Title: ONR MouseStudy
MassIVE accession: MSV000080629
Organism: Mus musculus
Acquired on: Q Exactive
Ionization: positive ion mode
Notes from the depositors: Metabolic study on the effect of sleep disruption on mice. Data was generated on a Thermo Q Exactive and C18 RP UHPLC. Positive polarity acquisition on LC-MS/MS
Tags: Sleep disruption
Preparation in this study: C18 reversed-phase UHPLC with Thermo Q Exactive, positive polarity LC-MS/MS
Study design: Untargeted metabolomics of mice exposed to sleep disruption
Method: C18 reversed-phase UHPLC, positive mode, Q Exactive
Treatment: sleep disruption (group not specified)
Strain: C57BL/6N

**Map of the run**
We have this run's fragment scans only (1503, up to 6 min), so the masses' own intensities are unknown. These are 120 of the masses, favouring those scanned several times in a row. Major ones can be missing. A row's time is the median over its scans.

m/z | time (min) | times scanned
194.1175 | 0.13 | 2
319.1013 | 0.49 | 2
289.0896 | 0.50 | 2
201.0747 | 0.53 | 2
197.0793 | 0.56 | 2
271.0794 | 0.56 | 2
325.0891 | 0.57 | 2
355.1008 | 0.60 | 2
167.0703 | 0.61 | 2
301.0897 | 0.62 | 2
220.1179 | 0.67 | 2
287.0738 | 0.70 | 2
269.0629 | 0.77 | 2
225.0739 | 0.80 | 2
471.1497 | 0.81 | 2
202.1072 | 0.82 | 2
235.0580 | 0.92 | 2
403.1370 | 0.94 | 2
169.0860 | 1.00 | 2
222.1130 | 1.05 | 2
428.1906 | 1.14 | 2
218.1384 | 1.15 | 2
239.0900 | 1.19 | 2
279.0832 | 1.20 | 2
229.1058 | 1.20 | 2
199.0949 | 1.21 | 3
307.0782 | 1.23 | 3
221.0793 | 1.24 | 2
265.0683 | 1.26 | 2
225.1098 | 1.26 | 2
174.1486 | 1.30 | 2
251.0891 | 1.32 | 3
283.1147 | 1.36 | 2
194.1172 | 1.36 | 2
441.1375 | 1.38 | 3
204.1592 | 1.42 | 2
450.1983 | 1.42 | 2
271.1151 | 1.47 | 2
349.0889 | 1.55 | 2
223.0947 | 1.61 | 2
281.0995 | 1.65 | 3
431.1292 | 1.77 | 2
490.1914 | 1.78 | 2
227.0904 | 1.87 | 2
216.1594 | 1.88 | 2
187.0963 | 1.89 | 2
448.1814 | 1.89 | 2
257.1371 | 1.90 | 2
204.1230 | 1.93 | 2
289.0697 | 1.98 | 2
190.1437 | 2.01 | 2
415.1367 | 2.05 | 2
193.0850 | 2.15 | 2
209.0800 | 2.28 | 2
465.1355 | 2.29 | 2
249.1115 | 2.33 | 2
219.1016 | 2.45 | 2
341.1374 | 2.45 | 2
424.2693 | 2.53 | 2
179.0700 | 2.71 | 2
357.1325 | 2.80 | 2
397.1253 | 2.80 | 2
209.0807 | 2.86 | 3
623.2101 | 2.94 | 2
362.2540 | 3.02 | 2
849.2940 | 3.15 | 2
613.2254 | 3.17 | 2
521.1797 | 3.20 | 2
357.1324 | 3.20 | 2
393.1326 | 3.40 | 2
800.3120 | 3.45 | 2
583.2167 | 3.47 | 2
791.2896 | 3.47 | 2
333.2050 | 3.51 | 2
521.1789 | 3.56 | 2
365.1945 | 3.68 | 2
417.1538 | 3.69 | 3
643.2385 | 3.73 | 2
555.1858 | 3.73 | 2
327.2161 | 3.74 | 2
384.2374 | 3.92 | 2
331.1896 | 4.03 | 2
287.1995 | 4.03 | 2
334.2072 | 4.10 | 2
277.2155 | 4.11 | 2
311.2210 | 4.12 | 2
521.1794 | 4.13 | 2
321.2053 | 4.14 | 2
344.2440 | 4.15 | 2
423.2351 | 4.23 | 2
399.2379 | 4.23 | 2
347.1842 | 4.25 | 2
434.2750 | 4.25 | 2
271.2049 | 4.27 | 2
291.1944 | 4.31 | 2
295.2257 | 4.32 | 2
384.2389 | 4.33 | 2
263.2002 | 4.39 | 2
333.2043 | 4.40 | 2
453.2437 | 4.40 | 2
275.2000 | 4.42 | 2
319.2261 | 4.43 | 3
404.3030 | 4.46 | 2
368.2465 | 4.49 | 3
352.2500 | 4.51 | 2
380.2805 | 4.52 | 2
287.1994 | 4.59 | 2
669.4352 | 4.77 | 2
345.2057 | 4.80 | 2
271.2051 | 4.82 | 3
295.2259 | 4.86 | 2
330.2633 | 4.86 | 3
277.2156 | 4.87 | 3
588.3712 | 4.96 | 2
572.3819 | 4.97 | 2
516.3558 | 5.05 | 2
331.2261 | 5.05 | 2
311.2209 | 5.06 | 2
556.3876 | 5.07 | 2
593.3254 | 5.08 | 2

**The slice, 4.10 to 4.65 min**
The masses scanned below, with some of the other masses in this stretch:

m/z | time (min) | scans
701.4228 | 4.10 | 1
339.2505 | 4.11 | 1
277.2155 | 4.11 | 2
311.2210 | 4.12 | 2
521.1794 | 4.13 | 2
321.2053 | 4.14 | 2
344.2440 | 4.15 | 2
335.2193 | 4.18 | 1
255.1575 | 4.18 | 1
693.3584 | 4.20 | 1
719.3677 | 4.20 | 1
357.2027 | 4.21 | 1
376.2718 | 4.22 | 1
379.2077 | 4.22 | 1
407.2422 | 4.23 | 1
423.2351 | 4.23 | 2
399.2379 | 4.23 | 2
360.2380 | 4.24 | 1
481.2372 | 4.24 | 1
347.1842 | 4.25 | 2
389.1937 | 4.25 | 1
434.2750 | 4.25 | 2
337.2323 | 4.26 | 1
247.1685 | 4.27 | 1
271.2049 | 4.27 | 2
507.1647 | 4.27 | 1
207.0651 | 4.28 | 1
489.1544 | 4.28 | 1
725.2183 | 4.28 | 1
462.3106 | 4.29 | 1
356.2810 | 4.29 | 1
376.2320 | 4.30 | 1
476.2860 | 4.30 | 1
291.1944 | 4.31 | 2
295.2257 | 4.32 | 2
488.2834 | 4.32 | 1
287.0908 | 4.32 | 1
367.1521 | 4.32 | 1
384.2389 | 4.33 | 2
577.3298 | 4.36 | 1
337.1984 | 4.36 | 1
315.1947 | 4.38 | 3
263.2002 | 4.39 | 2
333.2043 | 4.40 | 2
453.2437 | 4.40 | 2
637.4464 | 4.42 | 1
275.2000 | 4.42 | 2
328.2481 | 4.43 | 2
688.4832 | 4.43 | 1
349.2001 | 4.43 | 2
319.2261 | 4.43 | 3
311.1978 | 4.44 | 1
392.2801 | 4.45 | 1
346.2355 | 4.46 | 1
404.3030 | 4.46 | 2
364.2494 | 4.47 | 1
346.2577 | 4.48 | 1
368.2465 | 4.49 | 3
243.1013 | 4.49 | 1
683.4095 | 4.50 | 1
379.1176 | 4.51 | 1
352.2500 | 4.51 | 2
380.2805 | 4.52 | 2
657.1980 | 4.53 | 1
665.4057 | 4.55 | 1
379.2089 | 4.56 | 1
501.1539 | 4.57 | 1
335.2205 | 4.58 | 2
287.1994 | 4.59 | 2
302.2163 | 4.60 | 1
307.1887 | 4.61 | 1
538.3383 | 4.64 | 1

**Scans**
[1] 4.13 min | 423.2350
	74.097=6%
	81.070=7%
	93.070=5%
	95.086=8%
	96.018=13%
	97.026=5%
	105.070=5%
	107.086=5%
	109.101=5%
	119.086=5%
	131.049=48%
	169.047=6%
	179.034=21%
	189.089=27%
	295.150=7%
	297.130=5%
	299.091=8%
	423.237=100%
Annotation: Ion formula probably C21H36NaO7+.
Annotated peaks: 81.070 C6H9+; 93.070 C7H9+; 95.086 C7H11+; 97.026 C3H6NaO2+; 105.070 C8H9+; 107.086 C8H11+; 109.101 C8H13+; 119.086 C9H11+; 131.049 C9H7O+; 169.047 C6H10NaO4+; 179.034 C9H7O4+; 189.089 C10H14NaO2+; 295.150 C14H24NaO5+; 297.130 C13H22NaO6+; 423.237 C21H36NaO7+ precursor

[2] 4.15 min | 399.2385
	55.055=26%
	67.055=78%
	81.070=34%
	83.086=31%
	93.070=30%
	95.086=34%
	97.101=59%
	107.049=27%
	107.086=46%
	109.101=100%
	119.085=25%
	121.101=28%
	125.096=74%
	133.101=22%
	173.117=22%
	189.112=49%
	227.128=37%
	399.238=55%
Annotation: Fragments with one fitting formula: 133.101 C10H13+, 121.101 C9H13+, 119.085 C9H11+, 109.101 C8H13+, 107.086 C8H11+, 97.101 C7H13+, 95.086 C7H11+, 93.070 C7H9+, 83.086 C6H11+, 81.070 C6H9+, 67.055 C5H7+, 55.055 C4H7+. No confident formula. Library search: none.

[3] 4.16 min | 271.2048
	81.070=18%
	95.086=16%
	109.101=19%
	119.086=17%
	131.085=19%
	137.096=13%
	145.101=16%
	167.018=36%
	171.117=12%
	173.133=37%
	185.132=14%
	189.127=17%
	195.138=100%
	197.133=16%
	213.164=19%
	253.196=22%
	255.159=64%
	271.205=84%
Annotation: Ion formula probably C19H27O+.
Annotated peaks: 81.070 C6H9+; 95.086 C7H11+; 109.101 C8H13+; 119.086 C9H11+; 131.085 C10H11+; 137.096 C9H13O+; 145.101 C11H13+; 171.117 C13H15+; 173.133 C13H17+ loss of C6H10O; 185.132 C14H17+ loss of C5H10O; 189.127 C13H17O+ loss of C6H10; 197.133 C15H17+ loss of C4H10O; 213.164 C16H21+ loss of C3H6O; 253.196 C19H25+ loss of H2O; 271.205 C19H27O+ precursor

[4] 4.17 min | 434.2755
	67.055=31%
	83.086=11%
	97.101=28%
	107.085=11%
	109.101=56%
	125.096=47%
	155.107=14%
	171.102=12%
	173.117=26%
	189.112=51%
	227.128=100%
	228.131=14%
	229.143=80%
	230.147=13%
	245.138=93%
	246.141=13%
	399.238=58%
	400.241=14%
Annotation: Ion C21H40NO8+, likely [M+NH4]+ of C21H36O8; structure open.
Annotated peaks: 67.055 C5H7+; 83.086 C6H11+; 97.101 C7H13+; 107.085 C8H11+; 109.101 C8H13+; 125.096 C8H13O+; 155.107 C9H15O2+; 171.102 C9H15O3+; 173.117 C9H17O3+; 189.112 C9H17O4+; 227.128 C12H19O4+; 229.143 C12H21O4+; 245.138 C12H21O5+; 399.238 C21H35O7+ loss of H2O + NH3

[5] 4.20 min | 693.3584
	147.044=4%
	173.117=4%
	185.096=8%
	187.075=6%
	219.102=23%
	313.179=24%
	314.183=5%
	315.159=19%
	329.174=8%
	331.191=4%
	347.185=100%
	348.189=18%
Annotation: Ion formula probably C40H53O10+.
Annotated peaks: 147.044 C9H7O2+; 173.117 C9H17O3+; 185.096 C13H13O+; 187.075 C12H11O2+; 219.102 C13H15O3+; 313.179 C20H25O3+; 315.159 C19H23O4+; 329.174 C20H25O4+; 331.191 C20H27O4+; 347.185 C20H27O5+

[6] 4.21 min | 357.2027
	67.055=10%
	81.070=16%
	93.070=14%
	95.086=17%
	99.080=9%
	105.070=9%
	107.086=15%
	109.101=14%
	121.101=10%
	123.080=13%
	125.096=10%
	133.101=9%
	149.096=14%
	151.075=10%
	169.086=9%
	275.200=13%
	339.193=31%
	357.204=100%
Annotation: Ion formula probably C20H30NaO4+.
Annotated peaks: 67.055 C5H7+; 81.070 C6H9+; 93.070 C7H9+; 95.086 C7H11+; 99.080 C6H11O+; 105.070 C8H9+; 107.086 C8H11+; 109.101 C8H13+; 121.101 C9H13+; 123.080 C8H11O+; 125.096 C8H13O+; 133.101 C10H13+; 149.096 C10H13O+; 151.075 C9H11O2+; 169.086 C9H13O3+; 339.193 C20H28NaO3+ loss of H2O; 357.204 C20H30NaO4+ precursor

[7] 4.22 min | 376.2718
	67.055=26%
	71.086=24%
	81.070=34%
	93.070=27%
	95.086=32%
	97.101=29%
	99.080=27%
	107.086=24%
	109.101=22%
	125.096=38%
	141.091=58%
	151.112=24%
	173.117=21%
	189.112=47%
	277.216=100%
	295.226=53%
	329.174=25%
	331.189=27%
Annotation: Fragments with one fitting formula: 109.101 C8H13+, 107.086 C8H11+, 97.101 C7H13+, 95.086 C7H11+, 93.070 C7H9+, 81.070 C6H9+, 71.086 C5H11+, 67.055 C5H7+. No confident formula. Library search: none.

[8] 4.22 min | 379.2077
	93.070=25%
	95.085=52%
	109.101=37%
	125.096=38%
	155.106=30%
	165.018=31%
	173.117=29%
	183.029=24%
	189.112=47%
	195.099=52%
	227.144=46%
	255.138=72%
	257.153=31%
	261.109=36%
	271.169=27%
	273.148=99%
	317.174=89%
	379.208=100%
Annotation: Ion formula probably C21H31O6+. This scan alone may not settle the call.
Annotated peaks: 93.070 C7H9+; 95.085 C7H11+; 109.101 C8H13+; 125.096 C8H13O+; 155.106 C9H15O2+; 165.018 C8H5O4+; 173.117 C9H17O3+; 183.029 C8H7O5+; 189.112 C9H17O4+; 227.144 C16H19O+; 257.153 C17H21O2+; 271.169 C18H23O2+; 273.148 C17H21O3+; 317.174 C19H25O4+ loss of C2H6O2; 379.208 C21H31O6+ precursor

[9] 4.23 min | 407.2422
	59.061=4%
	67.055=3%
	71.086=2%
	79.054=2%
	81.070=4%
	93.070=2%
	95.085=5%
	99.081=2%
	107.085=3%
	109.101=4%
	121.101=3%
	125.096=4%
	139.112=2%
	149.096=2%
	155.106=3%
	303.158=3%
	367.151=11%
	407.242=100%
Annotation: Ion formula probably C21H36NaO6+. This scan alone may not settle the call.
Annotated peaks: 67.055 C5H7+; 71.086 C5H11+; 79.054 C6H7+; 81.070 C6H9+; 93.070 C7H9+; 95.085 C7H11+; 99.081 C6H11O+; 107.085 C8H11+; 109.101 C8H13+; 121.101 C9H13+; 125.096 C8H13O+; 139.112 C9H15O+; 149.096 C10H13O+; 155.106 C9H15O2+; 407.242 C21H36NaO6+ precursor

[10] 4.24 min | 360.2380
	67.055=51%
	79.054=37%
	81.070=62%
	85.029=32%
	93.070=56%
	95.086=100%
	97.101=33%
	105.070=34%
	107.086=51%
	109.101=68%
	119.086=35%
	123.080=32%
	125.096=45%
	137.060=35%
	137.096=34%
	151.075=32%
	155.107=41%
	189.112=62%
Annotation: Ion formula probably C18H34NO6+.
Annotated peaks: 67.055 C5H7+; 79.054 C6H7+; 81.070 C6H9+; 85.029 C4H5O2+; 93.070 C7H9+; 95.086 C7H11+; 97.101 C7H13+; 105.070 C8H9+; 107.086 C8H11+; 109.101 C8H13+; 119.086 C9H11+; 123.080 C8H11O+; 125.096 C8H13O+; 137.060 C8H9O2+; 137.096 C9H13O+; 151.075 C9H11O2+; 155.107 C9H15O2+; 189.112 C9H17O4+

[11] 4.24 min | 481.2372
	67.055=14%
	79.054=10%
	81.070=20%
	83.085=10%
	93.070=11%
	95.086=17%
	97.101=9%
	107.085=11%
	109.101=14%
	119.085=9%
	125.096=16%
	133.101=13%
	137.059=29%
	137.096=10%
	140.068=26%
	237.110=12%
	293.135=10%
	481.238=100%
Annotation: Fragments with one fitting formula: 133.101 C10H13+, 119.085 C9H11+, 109.101 C8H13+, 107.085 C8H11+, 97.101 C7H13+, 95.086 C7H11+, 93.070 C7H9+, 83.085 C6H11+, 81.070 C6H9+, 79.054 C6H7+, 67.055 C5H7+. No confident formula. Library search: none.

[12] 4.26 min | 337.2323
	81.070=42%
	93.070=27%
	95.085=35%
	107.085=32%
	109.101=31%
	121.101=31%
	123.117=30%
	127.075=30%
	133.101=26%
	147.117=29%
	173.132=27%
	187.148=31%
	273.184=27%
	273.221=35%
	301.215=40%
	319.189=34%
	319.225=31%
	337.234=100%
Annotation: Ion C18H34NaO4+, likely [M+Na]+ of C18H34O4; structure open. This scan alone may not settle the call.
Annotated peaks: 81.070 C6H9+; 93.070 C7H9+; 95.085 C7H11+; 107.085 C8H11+; 109.101 C8H13+; 121.101 C9H13+; 123.117 C9H15+; 127.075 C7H11O2+; 133.101 C10H13+; 147.117 C11H15+; 173.132 C13H17+; 273.221 C17H30NaO+ loss of CH2O2 + H2O; 319.225 C18H32NaO3+ loss of H2O; 337.234 C18H34NaO4+ precursor

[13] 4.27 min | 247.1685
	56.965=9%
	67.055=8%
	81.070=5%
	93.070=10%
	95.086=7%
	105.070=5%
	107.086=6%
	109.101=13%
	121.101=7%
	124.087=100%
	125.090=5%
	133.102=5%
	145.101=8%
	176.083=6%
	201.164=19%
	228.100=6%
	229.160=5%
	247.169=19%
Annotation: Composition C16H23O2+; not identified further.

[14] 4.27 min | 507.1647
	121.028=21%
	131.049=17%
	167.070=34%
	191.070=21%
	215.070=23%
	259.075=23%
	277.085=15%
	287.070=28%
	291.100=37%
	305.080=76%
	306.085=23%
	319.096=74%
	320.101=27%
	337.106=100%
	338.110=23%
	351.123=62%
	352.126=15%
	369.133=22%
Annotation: Ion C28H27O9+, likely [M+H]+ of C28H26O9; structure open.
Annotated peaks: 121.028 C7H5O2+; 131.049 C9H7O+; 167.070 C9H11O3+; 191.070 C11H11O3+; 215.070 C13H11O3+; 259.075 C18H11O2+; 277.085 C18H13O3+; 287.070 C19H11O3+; 291.100 C19H15O3+; 305.080 C19H13O4+; 319.096 C20H15O4+; 337.106 C20H17O5+; 351.123 C21H19O5+; 369.133 C21H21O6+
Possible structures for C28H26O9 [M+H]+ (probability): COc1cc(C2Oc3c(OC)cc(C=CC=O)cc3C2COC(=O)c2ccc(O)cc2)cc(OC)c1O (in silico) (0.21); not listed (0.79)

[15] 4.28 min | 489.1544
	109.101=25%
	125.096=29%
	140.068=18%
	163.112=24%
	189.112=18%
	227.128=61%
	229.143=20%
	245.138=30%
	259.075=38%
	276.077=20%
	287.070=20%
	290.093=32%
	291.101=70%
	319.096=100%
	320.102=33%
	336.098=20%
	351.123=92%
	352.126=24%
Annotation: Ion C28H25O8+, likely [M+H]+ of C28H24O8; structure open.
Annotated peaks: 109.101 C8H13+; 125.096 C8H13O+; 163.112 C11H15O+; 259.075 C18H11O2+; 276.077 C18H12O3+•; 287.070 C19H11O3+; 290.093 C19H14O3+•; 291.101 C19H15O3+; 319.096 C20H15O4+; 336.098 C20H16O5+•; 351.123 C21H19O5+

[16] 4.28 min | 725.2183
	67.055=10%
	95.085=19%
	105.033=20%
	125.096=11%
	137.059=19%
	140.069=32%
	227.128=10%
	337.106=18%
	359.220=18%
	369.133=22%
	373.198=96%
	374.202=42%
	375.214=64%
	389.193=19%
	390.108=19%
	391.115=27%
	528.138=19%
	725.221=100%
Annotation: Fragments with one fitting formula: 95.085 C7H11+, 67.055 C5H7+. No confident formula. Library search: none.

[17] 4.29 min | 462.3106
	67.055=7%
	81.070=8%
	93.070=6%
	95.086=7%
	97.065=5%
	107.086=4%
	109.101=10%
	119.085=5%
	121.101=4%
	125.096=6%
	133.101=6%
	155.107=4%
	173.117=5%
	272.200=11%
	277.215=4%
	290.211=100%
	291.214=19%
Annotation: Fragments with one fitting formula: 133.101 C10H13+, 109.101 C8H13+, 95.086 C7H11+, 93.070 C7H9+, 81.070 C6H9+, 67.055 C5H7+. No confident formula. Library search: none.

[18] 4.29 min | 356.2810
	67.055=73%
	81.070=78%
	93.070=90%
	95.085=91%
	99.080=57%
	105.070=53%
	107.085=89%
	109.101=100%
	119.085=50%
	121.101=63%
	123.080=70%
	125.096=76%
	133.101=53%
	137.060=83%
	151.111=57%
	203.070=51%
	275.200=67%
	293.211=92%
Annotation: Ion formula probably C20H38NO4+.
Annotated peaks: 67.055 C5H7+; 81.070 C6H9+; 93.070 C7H9+; 95.085 C7H11+; 99.080 C6H11O+; 105.070 C8H9+; 107.085 C8H11+; 109.101 C8H13+; 119.085 C9H11+; 121.101 C9H13+; 123.080 C8H11O+; 125.096 C8H13O+; 133.101 C10H13+; 137.060 C8H9O2+; 151.111 C10H15O+; 275.200 C18H27O2+; 293.211 C18H29O3+

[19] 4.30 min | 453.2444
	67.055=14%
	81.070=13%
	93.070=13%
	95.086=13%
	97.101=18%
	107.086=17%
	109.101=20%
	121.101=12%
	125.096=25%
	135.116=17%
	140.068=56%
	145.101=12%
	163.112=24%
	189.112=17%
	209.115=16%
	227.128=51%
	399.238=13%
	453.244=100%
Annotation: The ion at 227.128 would be the monomer if this is a proton-bound dimer. Fragments with one fitting formula: 145.101 C11H13+, 135.116 C10H15+, 121.101 C9H13+, 109.101 C8H13+, 107.086 C8H11+, 97.101 C7H13+, 95.086 C7H11+, 93.070 C7H9+, 81.070 C6H9+, 67.055 C5H7+. No confident formula. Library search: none.

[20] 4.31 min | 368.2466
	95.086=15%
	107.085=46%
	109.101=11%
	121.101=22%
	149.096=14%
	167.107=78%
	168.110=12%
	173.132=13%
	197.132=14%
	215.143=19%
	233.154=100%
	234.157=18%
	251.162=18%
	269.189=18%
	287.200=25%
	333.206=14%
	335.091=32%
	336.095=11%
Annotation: Fragments with one fitting formula: 173.132 C13H17+, 121.101 C9H13+, 109.101 C8H13+, 107.085 C8H11+, 95.086 C7H11+. No confident formula. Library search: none.

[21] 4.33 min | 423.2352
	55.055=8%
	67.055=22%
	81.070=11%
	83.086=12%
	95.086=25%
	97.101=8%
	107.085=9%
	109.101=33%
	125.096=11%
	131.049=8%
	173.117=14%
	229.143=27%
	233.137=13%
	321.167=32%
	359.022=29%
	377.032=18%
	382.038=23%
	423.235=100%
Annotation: Ion formula probably C21H36NaO7+. This scan alone may not settle the call.
Annotated peaks: 55.055 C4H7+; 67.055 C5H7+; 81.070 C6H9+; 83.086 C6H11+; 95.086 C7H11+; 97.101 C7H13+; 107.085 C8H11+; 109.101 C8H13+; 125.096 C8H13O+; 131.049 C9H7O+; 173.117 C9H17O3+; 229.143 C12H21O4+; 233.137 C11H21O5+; 321.167 C16H26NaO5+; 423.235 C21H36NaO7+ precursor

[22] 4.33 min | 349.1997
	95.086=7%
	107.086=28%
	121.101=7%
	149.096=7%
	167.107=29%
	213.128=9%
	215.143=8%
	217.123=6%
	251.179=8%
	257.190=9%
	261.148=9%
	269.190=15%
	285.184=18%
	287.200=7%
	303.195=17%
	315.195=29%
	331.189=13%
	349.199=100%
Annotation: Composition C20H29O5+; not identified further.
Annotated peaks: 95.086 C7H11+; 107.086 C8H11+; 121.101 C9H13+; 149.096 C10H13O+; 167.107 C10H15O2+; 213.128 C15H17O+; 215.143 C15H19O+; 217.123 C14H17O2+; 251.179 C19H23+; 257.190 C18H25O+ loss of C2H4O4; 261.148 C16H21O3+ loss of C4H8O2; 269.190 C19H25O+ loss of CH4O4; 285.184 C19H25O2+ loss of CH2O2 + H2O; 287.200 C19H27O2+ loss of CH2O3; 303.195 C19H27O3+ loss of CH2O2; 331.189 C20H27O4+ loss of H2O; 349.199 C20H29O5+ precursor

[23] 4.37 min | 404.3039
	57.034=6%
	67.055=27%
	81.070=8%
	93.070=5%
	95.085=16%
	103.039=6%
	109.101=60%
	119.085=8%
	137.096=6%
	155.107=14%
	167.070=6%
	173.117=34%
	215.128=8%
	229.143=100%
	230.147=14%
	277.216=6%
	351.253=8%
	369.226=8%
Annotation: Fragments with one fitting formula: 119.085 C9H11+, 109.101 C8H13+, 103.039 C4H7O3+, 95.085 C7H11+, 93.070 C7H9+, 81.070 C6H9+, 67.055 C5H7+, 57.034 C3H5O+. No confident formula. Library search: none.

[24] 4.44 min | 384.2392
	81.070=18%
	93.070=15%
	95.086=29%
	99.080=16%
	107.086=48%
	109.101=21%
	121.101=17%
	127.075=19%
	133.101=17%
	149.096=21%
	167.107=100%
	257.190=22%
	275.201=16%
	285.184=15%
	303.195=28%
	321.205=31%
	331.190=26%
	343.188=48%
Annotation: Ion C20H34NO6+, likely [M+NH4]+ of C20H30O6; structure open. This scan alone may not settle the call.
Annotated peaks: 81.070 C6H9+; 93.070 C7H9+; 95.086 C7H11+; 99.080 C6H11O+; 107.086 C8H11+; 109.101 C8H13+; 121.101 C9H13+; 127.075 C7H11O2+; 133.101 C10H13+; 149.096 C10H13O+; 167.107 C10H15O2+; 257.190 C18H25O+; 275.201 C18H27O2+; 285.184 C19H25O2+; 303.195 C19H27O3+; 321.205 C19H29O4+ loss of CH5NO2; 331.190 C20H27O4+ loss of 2 H2O + NH3

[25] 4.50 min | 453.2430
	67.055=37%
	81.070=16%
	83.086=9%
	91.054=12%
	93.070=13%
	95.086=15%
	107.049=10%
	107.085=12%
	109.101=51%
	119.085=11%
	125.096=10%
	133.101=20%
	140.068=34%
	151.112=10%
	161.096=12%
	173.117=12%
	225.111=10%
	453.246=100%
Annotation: Fragments with one fitting formula: 133.101 C10H13+, 119.085 C9H11+, 109.101 C8H13+, 107.085 C8H11+, 95.086 C7H11+, 93.070 C7H9+, 91.054 C7H7+, 83.086 C6H11+, 81.070 C6H9+, 67.055 C5H7+. Possible markers: 91.054 (benzyl or tropylium). No confident formula. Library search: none.

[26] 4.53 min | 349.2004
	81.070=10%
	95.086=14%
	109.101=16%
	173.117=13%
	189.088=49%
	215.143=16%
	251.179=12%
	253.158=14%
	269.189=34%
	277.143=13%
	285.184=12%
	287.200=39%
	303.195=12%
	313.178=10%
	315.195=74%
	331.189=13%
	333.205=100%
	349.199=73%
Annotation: Ion C20H29O5+, likely [M+H]+ of C20H28O5; structure open.
Annotated peaks: 81.070 C6H9+; 95.086 C7H11+; 109.101 C8H13+; 173.117 C9H17O3+; 215.143 C15H19O+; 251.179 C19H23+; 253.158 C18H21O+; 269.189 C19H25O+ loss of CH4O4; 277.143 C16H21O4+ loss of C4H8O; 285.184 C19H25O2+ loss of CH2O2 + H2O; 287.200 C19H27O2+ loss of CH2O3; 303.195 C19H27O3+ loss of CH2O2; 313.178 C20H25O3+ loss of 2 H2O; 331.189 C20H27O4+ loss of H2O; 349.199 C20H29O5+ precursor

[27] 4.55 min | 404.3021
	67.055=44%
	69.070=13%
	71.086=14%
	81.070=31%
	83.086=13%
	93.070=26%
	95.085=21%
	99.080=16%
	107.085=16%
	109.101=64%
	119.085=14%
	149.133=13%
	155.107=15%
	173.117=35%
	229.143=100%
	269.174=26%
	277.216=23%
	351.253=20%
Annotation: Ion C21H42NO6+, likely [M+NH4]+ of C21H38O6; structure open.
Annotated peaks: 67.055 C5H7+; 69.070 C5H9+; 71.086 C5H11+; 81.070 C6H9+; 83.086 C6H11+; 93.070 C7H9+; 95.085 C7H11+; 99.080 C6H11O+; 107.085 C8H11+; 109.101 C8H13+; 119.085 C9H11+; 149.133 C11H17+; 155.107 C9H15O2+; 173.117 C9H17O3+; 229.143 C12H21O4+; 277.216 C18H29O2+; 351.253 C21H35O4+ loss of 2 H2O + NH3

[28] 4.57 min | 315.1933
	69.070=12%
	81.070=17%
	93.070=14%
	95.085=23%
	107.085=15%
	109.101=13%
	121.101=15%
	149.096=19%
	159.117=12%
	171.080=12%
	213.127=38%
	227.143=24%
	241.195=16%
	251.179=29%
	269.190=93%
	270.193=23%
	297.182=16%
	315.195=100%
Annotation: Composition C20H27O3+; not identified further. Likely class: Prenol lipids.
Annotated peaks: 69.070 C5H9+; 81.070 C6H9+; 93.070 C7H9+; 95.085 C7H11+; 107.085 C8H11+; 109.101 C8H13+; 121.101 C9H13+; 149.096 C10H13O+; 159.117 C12H15+; 171.080 C12H11O+; 213.127 C15H17O+; 227.143 C16H19O+ loss of C4H8O2; 241.195 C18H25+ loss of C2H2O3; 251.179 C19H23+ loss of CH2O2 + H2O; 269.190 C19H25O+ loss of CH2O2; 315.195 C20H27O3+ precursor

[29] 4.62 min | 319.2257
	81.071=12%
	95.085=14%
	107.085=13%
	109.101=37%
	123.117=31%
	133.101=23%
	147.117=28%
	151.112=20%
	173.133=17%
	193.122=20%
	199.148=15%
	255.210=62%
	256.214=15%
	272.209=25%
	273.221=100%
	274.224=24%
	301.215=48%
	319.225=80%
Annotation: Composition C20H31O3+; not identified further. Likely class: Prenol lipids.
Annotated peaks: 95.085 C7H11+; 107.085 C8H11+; 109.101 C8H13+; 123.117 C9H15+; 133.101 C10H13+; 147.117 C11H15+; 151.112 C10H15O+; 173.133 C13H17+; 193.122 C12H17O2+; 199.148 C15H19+; 255.210 C19H27+ loss of CH2O2 + H2O; 273.221 C19H29O+ loss of CH2O2; 301.215 C20H29O2+ loss of H2O; 319.225 C20H31O3+ precursor

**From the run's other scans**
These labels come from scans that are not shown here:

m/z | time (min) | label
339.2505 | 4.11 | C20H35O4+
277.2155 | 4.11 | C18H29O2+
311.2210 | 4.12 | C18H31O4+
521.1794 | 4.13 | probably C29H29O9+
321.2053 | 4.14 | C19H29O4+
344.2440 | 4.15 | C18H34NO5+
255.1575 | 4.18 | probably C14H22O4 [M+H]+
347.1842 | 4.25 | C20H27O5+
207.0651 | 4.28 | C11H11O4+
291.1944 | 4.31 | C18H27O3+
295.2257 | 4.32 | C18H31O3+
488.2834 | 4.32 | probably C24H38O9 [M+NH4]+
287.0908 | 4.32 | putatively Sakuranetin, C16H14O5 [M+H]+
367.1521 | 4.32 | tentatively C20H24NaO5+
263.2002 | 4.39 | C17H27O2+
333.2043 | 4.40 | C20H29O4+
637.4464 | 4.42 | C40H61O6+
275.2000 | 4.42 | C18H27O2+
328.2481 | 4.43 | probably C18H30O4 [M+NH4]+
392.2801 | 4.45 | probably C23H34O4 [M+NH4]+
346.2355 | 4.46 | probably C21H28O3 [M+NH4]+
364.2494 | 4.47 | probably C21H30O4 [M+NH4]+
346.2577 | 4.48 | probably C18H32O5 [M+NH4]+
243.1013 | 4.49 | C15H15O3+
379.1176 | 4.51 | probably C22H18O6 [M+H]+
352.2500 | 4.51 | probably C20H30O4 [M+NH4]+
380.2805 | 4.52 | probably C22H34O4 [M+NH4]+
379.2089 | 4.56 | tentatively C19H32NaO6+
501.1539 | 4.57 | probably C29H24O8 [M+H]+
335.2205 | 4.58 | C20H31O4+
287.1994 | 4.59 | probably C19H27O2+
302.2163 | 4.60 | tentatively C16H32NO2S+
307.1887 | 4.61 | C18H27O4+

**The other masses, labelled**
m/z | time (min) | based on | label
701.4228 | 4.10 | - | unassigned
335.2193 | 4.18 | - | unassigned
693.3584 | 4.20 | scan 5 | tentatively C40H53O10+
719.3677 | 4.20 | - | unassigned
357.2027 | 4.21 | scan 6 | tentatively C20H30NaO4+
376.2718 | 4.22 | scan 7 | unassigned
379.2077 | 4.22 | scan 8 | tentatively C21H31O6+
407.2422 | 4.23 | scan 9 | tentatively C21H36NaO6+
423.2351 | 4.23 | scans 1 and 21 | tentatively C21H36NaO7+
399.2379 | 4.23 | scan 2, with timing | probably [M+H-H2O]+ of the molecule that gives 434.2750 (C21H36O8)
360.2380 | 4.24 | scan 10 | tentatively C18H34NO6+
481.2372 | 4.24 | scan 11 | unassigned
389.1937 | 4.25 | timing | probably [M+Na]+ of the molecule that gives 384.2389 (C20H30O6)
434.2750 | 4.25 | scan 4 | probably C21H36O8 [M+NH4]+
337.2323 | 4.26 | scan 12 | probably C18H34O4 [M+Na]+
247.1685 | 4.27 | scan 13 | probably C16H23O2+
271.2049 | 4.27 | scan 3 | tentatively C19H27O+
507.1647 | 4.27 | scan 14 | probably C28H26O9 [M+H]+
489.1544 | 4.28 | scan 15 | probably C28H24O8 [M+H]+
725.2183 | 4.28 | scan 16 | unassigned
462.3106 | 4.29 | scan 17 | unassigned
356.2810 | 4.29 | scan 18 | tentatively C20H38NO4+
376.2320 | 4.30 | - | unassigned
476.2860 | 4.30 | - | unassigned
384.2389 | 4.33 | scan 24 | probably C20H30O6 [M+NH4]+
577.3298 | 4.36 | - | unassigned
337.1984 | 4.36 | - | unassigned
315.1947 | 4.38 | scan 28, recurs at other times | C20H27O3+ (perhaps background, or a peak's tail)
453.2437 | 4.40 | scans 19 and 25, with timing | probably [M+H-H2O]+ of the molecule that gives 488.2834 (C24H38O9)
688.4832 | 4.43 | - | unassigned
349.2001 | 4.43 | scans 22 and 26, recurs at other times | probably C20H28O5 [M+H]+ (perhaps background, or a peak's tail)
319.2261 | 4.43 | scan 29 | C20H31O3+
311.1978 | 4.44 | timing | probably [M+H-H2O]+ of the molecule that gives 346.2355 (C21H28O3)
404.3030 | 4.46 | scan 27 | probably C21H38O6 [M+NH4]+
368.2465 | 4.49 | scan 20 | unassigned
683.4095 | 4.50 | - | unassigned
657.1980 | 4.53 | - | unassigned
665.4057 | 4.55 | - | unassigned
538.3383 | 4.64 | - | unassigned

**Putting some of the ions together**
- At 4.25 min, 2 masses probably come from one molecule, C21H36O8: 434.2750 [M+NH4]+ and 399.2379 [M+H-H2O]+.
- At 4.32 min, 2 masses probably come from one molecule, C24H38O9: 488.2834 [M+NH4]+ and 453.2437 [M+H-H2O]+.
- At 4.33 min, 2 masses probably come from one molecule, C20H30O6: 384.2389 [M+NH4]+ and 389.1937 [M+Na]+.
- At 4.46 min, 2 masses probably come from one molecule, C21H28O3: 346.2355 [M+NH4]+ and 311.1978 [M+H-H2O]+.